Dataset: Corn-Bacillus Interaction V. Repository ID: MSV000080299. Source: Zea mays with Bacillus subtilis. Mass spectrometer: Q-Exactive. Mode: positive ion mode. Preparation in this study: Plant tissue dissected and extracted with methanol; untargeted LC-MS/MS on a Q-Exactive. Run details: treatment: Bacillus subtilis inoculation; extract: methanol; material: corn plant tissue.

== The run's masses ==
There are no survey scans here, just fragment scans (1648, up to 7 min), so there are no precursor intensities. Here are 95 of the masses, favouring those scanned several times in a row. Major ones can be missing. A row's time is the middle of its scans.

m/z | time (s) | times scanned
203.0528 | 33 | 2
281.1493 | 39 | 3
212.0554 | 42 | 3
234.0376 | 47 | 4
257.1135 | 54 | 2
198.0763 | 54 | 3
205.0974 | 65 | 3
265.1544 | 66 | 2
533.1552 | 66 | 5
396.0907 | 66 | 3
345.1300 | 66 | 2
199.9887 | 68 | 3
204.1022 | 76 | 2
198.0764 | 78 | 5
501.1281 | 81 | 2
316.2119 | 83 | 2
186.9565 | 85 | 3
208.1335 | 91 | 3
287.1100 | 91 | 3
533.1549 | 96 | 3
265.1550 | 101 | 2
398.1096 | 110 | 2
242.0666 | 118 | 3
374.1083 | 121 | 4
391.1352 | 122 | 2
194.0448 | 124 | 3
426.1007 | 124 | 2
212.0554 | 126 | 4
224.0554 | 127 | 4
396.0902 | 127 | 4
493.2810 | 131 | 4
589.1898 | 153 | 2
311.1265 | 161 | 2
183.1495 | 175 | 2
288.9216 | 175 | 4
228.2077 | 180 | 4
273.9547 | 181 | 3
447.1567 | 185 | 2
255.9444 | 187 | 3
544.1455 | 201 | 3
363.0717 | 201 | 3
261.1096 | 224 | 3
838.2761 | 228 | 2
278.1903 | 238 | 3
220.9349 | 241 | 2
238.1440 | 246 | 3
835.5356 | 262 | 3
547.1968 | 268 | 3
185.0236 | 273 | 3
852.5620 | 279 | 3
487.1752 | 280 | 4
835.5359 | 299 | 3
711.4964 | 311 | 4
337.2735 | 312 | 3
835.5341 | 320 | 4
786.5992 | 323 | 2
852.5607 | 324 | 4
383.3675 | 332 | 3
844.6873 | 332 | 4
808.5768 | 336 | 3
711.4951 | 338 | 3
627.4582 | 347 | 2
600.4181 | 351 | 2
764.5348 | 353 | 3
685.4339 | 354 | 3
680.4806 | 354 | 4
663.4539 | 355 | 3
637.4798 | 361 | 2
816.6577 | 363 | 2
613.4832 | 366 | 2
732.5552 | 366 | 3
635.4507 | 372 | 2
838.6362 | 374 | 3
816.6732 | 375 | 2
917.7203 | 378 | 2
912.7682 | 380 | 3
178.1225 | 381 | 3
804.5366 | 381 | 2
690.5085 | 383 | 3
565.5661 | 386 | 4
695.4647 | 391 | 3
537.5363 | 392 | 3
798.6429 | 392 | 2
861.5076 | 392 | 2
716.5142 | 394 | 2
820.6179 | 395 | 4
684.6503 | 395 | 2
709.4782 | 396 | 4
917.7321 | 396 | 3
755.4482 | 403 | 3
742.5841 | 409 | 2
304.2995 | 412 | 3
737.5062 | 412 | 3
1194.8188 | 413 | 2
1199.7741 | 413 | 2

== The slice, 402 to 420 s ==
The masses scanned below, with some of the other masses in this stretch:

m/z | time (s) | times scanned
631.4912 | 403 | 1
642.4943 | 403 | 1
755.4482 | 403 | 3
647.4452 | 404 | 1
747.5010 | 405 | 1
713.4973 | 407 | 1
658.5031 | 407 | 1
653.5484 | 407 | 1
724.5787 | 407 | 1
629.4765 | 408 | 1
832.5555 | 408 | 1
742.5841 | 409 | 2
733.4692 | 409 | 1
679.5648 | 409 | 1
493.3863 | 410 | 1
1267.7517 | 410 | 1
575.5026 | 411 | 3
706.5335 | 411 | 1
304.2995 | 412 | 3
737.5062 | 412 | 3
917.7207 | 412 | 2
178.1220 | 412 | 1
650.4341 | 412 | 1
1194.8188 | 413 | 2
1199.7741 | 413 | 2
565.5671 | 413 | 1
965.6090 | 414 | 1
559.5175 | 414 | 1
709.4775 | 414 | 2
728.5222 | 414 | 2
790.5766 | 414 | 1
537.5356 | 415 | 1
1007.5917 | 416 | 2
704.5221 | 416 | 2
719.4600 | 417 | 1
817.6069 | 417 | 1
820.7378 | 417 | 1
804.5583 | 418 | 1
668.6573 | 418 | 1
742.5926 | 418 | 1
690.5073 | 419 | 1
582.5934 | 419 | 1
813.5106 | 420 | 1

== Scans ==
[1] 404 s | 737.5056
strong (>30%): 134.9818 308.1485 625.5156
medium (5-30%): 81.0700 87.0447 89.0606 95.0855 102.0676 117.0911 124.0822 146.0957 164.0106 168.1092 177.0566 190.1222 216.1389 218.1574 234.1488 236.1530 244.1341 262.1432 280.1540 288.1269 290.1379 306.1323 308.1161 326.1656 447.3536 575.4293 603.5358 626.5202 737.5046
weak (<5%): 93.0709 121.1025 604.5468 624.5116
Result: Tentative composition C40H75NaO8P+. This ion alone may not settle the call.

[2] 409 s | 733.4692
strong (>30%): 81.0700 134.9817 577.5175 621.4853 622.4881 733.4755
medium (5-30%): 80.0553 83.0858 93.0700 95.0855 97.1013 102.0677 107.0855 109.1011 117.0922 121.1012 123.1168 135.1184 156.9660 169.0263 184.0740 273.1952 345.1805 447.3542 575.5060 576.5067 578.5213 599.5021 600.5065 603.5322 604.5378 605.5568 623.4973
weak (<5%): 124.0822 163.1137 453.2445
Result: By mass alone: 123.1168 C9H15+, 121.1012 C9H13+, 109.1011 C8H13+, 107.0855 C8H11+, 97.1013 C7H13+, 95.0855 C7H11+, 93.0700 C7H9+, 83.0858 C6H11+, 81.0700 C6H9+. No confident formula. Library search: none.

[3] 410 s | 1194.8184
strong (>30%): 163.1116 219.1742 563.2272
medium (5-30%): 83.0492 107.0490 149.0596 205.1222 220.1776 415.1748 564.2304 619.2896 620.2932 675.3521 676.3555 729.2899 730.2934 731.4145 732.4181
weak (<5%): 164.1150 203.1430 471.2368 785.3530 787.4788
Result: [M+NH4]+ of C73H108O12, probably Antioxidant 1010, CC(C)(C)c1cc(CCC(=O)OCC(COC(=O)CCc2cc(C(C)(C)C)c(O)c(C(C)(C)C)c2)(COC(=O)CCc2cc(C(C)(C)C)c(O)c(C(C)(C)C)c2)COC(=O)CCc2cc(C(C)(C)C)c(O)c(C(C)(C)C)c2)cc(C(C)(C)C)c1O. Estimated probability 0.84.
Possible structures for C73H108O12 [M+NH4]+ (probability):
  Antioxidant 1010, CC(C)(C)c1cc(CCC(=O)OCC(COC(=O)CCc2cc(C(C)(C)C)c(O)c(C(C)(C)C)c2)(COC(=O)CCc2cc(C(C)(C)C)c(O)c(C(C)(C)C)c2)COC(=O)CCc2cc(C(C)(C)C)c(O)c(C(C)(C)C)c2)cc(C(C)(C)C)c1O: 84%
  none of these: 16%
Assigned peaks:
  83.0492 = C5H7O+
  107.0490 = C7H7O+ hydroxybenzyl
  149.0596 = C9H9O2+
  163.1116 = C11H15O+
  203.1430 = C14H19O+
  205.1222 = C13H17O2+
  219.1742 = C15H23O+ (*Cc1cc(C(C)(C)C)c(O)c(C(C)(C)C)c1)
  415.1748 = C23H27O7+
  675.3521 = C40H51O9+
  729.2899 = C41H45O12+
  731.4145 = C44H59O9+

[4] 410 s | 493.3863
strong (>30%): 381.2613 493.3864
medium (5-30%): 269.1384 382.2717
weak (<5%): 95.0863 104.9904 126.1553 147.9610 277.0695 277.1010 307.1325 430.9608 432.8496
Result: Tentative composition C28H54NaO5+. A better scan would help confirm this.

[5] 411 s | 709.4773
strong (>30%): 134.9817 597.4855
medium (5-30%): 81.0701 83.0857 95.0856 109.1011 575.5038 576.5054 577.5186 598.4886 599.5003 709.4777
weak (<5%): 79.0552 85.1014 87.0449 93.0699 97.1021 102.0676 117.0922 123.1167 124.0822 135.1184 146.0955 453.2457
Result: C38H71NaO8P+; most likely C38H71O8P as [M+Na]+. No structure assigned. Estimated probability 0.99. Likely class: Glycerophospholipids.
Possible structures for C38H71O8P [M+Na]+ (probability):
  CCCCCC=CCC=CCCCCCCCC(=O)OC(COC(=O)CCCCCCCCCCCCCCC)COP(=O)(O)OC: 21%
  CCCC=CCC=CCCCCCCCC(=O)OC(COC(=O)CCCCCCCCCCCCCCCCC)COP(=O)(O)OC: 4%
  CCCCCC=CCC=CCCCCCCCCCC(=O)OC(COC(=O)CCCCCCCCCCCCC)COP(=O)(O)OC: 3%
  CCCCCCC=CCC=CCCCCCCCC(=O)OC(COC(=O)CCCCCCCCCCCCCC)COP(=O)(O)OC: 3%
  none of these: 69%
Assigned peaks:
  81.0701 = C6H9+
  83.0857 = C6H11+
  85.1014 = C6H13+
  93.0699 = C7H9+
  95.0856 = C7H11+
  109.1011 = C8H13+
  123.1167 = C9H15+
  134.9817 = CH5NaO4P+
  599.5003 = C37H68NaO4+
  709.4777 = C38H71NaO8P+ precursor

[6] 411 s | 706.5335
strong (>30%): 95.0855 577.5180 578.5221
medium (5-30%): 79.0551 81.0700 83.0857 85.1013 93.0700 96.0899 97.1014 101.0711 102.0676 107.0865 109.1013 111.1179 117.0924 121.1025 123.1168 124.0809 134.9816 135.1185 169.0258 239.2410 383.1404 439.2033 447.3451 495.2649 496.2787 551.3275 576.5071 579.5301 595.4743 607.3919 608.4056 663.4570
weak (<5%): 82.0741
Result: By mass alone: 123.1168 C9H15+, 109.1013 C8H13+, 101.0711 C4H9N2O+, 97.1014 C7H13+, 95.0855 C7H11+, 93.0700 C7H9+, 85.1013 C6H13+, 83.0857 C6H11+, 81.0700 C6H9+. No confident formula. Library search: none.

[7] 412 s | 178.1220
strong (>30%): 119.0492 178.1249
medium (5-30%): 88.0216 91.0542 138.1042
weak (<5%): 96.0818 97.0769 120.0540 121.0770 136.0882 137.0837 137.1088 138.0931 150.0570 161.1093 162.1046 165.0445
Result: Neutral losses: C3H9N to 119.0492. By mass alone: 91.0542 C7H7+. Possible markers: 91.0542 (benzyl or tropylium). Candidate ion formulas, none certain: C11H16NO+, score 0.24. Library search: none.

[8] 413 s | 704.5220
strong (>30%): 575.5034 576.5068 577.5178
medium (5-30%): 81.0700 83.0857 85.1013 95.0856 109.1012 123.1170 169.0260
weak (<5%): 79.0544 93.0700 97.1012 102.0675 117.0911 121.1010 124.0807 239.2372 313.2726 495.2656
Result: C38H75NO8P+; most likely C38H71O8P as [M+NH4]+. No structure assigned. Estimated probability 0.95. Likely class: Glycerophospholipids.
Assigned peaks:
  81.0700 = C6H9+
  83.0857 = C6H11+
  85.1013 = C6H13+
  95.0856 = C7H11+
  97.1012 = C7H13+
  109.1012 = C8H13+
  123.1170 = C9H15+
  169.0260 = C4H10O5P+
  239.2372 = C16H31O+
  575.5034 = C37H67O4+
  577.5178 = C37H69O4+

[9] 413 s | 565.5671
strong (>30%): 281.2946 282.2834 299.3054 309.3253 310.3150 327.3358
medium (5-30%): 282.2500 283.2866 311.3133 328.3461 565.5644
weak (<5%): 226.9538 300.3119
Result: Composition C36H73N2O2+; not identified further. A better scan would help confirm this. Some main peaks are unassigned, so the spectrum may be mixed.

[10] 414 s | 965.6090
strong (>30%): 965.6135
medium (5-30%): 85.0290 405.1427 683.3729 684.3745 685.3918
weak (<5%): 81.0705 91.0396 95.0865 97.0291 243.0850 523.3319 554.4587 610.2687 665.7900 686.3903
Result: Tentatively the lipid PI 42:4 (C51H91O13P, [M+Na]+). A better scan would help confirm this. Estimated probability 0.69.
Assigned peaks:
  81.0705 = C6H9+
  85.0290 = C4H5O2+
  91.0396 = C3H7O3+
  95.0865 = C7H11+
  97.0291 = C5H5O2+
  243.0850 = C9H16NaO6+
  405.1427 = C19H27NaO6P+
  683.3729 = C30H61NaO13P+
  965.6135 = C51H91NaO13P+ precursor

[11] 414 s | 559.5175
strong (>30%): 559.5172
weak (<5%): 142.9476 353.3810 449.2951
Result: Composition C34H68N2NaO2+; not identified further. This ion alone may not settle the call.

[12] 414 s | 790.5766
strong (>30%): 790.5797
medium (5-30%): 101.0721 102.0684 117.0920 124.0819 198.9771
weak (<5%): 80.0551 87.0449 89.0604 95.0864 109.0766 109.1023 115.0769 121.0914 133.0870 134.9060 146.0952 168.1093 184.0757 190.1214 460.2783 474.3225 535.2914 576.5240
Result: Tentative composition C44H81NNaO9+. This ion alone may not settle the call.

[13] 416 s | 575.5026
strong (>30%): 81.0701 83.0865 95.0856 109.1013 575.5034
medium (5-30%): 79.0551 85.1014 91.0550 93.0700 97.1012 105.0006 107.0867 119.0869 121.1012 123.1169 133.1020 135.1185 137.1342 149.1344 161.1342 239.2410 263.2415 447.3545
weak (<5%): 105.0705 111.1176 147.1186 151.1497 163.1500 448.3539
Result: By mass alone: 133.1020 C10H13+, 123.1169 C9H15+, 121.1012 C9H13+, 111.1176 C8H15+, 109.1013 C8H13+, 97.1012 C7H13+, 95.0856 C7H11+, 93.0700 C7H9+, 85.1014 C6H13+, 81.0701 C6H9+. Candidate ion formulas, none certain: C37H67O4+, score 0.28. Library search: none.

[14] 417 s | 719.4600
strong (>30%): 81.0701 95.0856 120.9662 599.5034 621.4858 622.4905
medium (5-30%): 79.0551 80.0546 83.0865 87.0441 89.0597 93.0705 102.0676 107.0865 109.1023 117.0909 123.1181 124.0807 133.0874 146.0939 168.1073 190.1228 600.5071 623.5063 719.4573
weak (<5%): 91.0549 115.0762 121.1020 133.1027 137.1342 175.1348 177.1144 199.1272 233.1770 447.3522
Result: Tentatively the lipid PA 36:4 (C39H69O8P, [M+Na]+). This ion alone may not settle the call. Estimated probability 0.62.
Assigned peaks:
  79.0551 = C6H7+
  81.0701 = C6H9+
  83.0865 = C6H11+
  87.0441 = C4H7O2+
  93.0705 = C7H9+
  95.0856 = C7H11+
  107.0865 = C8H11+
  117.0909 = C6H13O2+
  121.1020 = C9H13+
  599.5034 = C37H68NaO4+
  621.4858 = C39H66NaO4+ loss of H3PO4
  622.4905 = C39H67NaO4+•
  719.4573 = C39H69NaO8P+ precursor

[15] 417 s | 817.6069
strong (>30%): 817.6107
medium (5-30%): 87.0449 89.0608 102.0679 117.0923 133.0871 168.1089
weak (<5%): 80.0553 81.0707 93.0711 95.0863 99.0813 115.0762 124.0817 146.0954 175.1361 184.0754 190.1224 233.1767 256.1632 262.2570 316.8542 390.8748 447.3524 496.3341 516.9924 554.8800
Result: Tentative composition C44H86N2O9P+.

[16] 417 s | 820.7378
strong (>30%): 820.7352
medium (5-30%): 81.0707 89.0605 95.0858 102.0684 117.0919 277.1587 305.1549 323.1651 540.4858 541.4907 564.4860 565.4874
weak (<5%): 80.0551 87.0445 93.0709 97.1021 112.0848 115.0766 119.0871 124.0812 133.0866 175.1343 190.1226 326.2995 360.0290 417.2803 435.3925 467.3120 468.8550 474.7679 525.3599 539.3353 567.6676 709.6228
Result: By mass alone: 133.0866 C6H13O3+, 95.0858 C7H11+, 89.0605 C4H9O2+, 87.0445 C4H7O2+. Possible markers: 133.0866 (polyethylene glycol unit), 89.0605 (polyethylene glycol unit). No confident formula. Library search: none.

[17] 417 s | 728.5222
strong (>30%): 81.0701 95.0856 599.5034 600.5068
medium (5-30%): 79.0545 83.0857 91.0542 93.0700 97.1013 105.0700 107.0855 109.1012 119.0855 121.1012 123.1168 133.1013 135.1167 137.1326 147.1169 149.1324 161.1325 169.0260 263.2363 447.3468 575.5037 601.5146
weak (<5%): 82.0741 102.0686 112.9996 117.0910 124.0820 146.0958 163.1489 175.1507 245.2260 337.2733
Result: Likely CCCCCC=CCC=CCCCCCCCC(=O)OCC(COP(=O)(O)OC)OC(=O)CCCCCCCC=CCC=CCCCCC or a close isomer (C40H71O8P, [M+NH4]+). Estimated probability 0.72.
Assigned peaks:
  79.0545 = C6H7+
  81.0701 = C6H9+
  83.0857 = C6H11+
  91.0542 = C7H7+
  93.0700 = C7H9+
  95.0856 = C7H11+
  97.1013 = C7H13+
  105.0700 = C8H9+
  107.0855 = C8H11+
  109.1012 = C8H13+
  112.9996 = CH6O4P+
  119.0855 = C9H11+
  121.1012 = C9H13+
  123.1168 = C9H15+
  133.1013 = C10H13+
  135.1167 = C10H15+
  137.1326 = C10H17+
  147.1169 = C11H15+
  149.1324 = C11H17+
  161.1325 = C12H17+
  163.1489 = C12H19+
  169.0260 = C4H10O5P+
  263.2363 = C18H31O+
  337.2733 = C21H37O3+
  447.3468 = C28H47O4+
  575.5037 = C37H67O4+
  599.5034 = C39H67O4+

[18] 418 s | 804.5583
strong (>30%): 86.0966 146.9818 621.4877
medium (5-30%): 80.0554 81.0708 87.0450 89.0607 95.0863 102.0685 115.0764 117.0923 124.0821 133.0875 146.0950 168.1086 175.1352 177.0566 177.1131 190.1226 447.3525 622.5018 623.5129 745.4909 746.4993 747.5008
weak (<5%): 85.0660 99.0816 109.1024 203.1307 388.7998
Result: By mass alone: 95.0863 C7H11+, 86.0966 C5H12N+. Possible markers: 86.0966 (leucine or isoleucine immonium). No confident formula. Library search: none.

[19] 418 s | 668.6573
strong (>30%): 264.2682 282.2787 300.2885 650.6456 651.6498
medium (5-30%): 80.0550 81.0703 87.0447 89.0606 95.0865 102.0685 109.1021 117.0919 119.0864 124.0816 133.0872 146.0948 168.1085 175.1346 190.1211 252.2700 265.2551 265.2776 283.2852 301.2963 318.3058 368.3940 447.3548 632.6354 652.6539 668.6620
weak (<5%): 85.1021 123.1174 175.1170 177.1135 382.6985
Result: Probably Cer 42:0;O3, C42H85NO4, as [M+H]+. Estimated probability 0.73.
Assigned peaks:
  81.0703 = C6H9+
  85.1021 = C6H13+
  87.0447 = C4H7O2+
  95.0865 = C7H11+
  109.1021 = C8H13+
  117.0919 = C6H13O2+
  119.0864 = C9H11+
  123.1174 = C9H15+
  264.2682 = C18H34N+
  282.2787 = C18H36NO+
  300.2885 = C18H38NO2+
  632.6354 = C42H82NO2+ loss of 2 H2O
  650.6456 = C42H84NO3+ loss of H2O
  668.6620 = C42H86NO4+ precursor

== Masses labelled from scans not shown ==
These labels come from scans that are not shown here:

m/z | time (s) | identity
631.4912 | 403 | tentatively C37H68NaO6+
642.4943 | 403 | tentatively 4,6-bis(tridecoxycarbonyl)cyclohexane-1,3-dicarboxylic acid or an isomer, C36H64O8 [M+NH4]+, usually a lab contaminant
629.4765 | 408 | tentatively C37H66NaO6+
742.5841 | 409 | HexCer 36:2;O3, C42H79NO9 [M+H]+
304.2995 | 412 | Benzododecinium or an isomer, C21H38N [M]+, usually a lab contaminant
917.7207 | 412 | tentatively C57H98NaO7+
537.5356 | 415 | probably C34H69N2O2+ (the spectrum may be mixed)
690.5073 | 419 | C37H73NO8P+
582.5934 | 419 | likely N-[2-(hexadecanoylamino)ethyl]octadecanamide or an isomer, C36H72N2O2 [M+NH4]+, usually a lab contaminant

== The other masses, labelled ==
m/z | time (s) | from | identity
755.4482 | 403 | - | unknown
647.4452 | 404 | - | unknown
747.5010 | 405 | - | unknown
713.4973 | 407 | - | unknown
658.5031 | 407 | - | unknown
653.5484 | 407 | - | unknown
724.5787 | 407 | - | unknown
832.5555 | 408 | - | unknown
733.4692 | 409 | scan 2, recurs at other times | unknown (perhaps background, or a peak's tail)
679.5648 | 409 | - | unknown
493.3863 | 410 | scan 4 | tentatively C28H54NaO5+
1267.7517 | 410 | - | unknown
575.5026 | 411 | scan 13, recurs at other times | unknown (perhaps background, or a peak's tail)
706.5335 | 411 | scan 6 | unknown
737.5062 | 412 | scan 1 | tentatively C40H75NaO8P+
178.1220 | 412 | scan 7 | unknown
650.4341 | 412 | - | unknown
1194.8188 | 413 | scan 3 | likely Antioxidant 1010, C73H108O12 [M+NH4]+, usually a lab contaminant
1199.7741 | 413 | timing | probably [M+Na]+ of the molecule that gives 1194.8188 (likely Antioxidant 1010), usually a lab contaminant
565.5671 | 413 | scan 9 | probably C36H73N2O2+ (the spectrum may be mixed)
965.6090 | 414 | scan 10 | tentatively PI 42:4, C51H91O13P [M+Na]+
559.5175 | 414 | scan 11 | probably C34H68N2NaO2+
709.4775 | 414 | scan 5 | probably C38H71O8P [M+Na]+
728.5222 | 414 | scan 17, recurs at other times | likely CCCCCC=CCC=CCCCCCCCC(=O)OCC(COP(=O)(O)OC)OC(=O)CCCCCCCC=CCC=CCCCCC or an isomer, C40H71O8P [M+NH4]+ (perhaps background, or a peak's tail)
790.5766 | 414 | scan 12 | tentatively C44H81NNaO9+
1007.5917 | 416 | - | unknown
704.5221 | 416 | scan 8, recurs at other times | probably C38H71O8P [M+NH4]+ (perhaps background, or a peak's tail)
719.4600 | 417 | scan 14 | tentatively PA 36:4, C39H69O8P [M+Na]+
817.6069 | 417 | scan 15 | tentatively C44H86N2O9P+
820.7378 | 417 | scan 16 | unknown
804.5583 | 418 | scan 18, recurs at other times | unknown (perhaps background, or a peak's tail)
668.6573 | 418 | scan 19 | likely Cer 42:0;O3, C42H85NO4 [M+H]+
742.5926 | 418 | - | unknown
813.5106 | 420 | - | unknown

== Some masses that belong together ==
- At 413 s, 2 masses probably come from one molecule, likely Antioxidant 1010 (C73H108O12), usually a lab contaminant: 1194.8188 [M+NH4]+ and 1199.7741 [M+Na]+.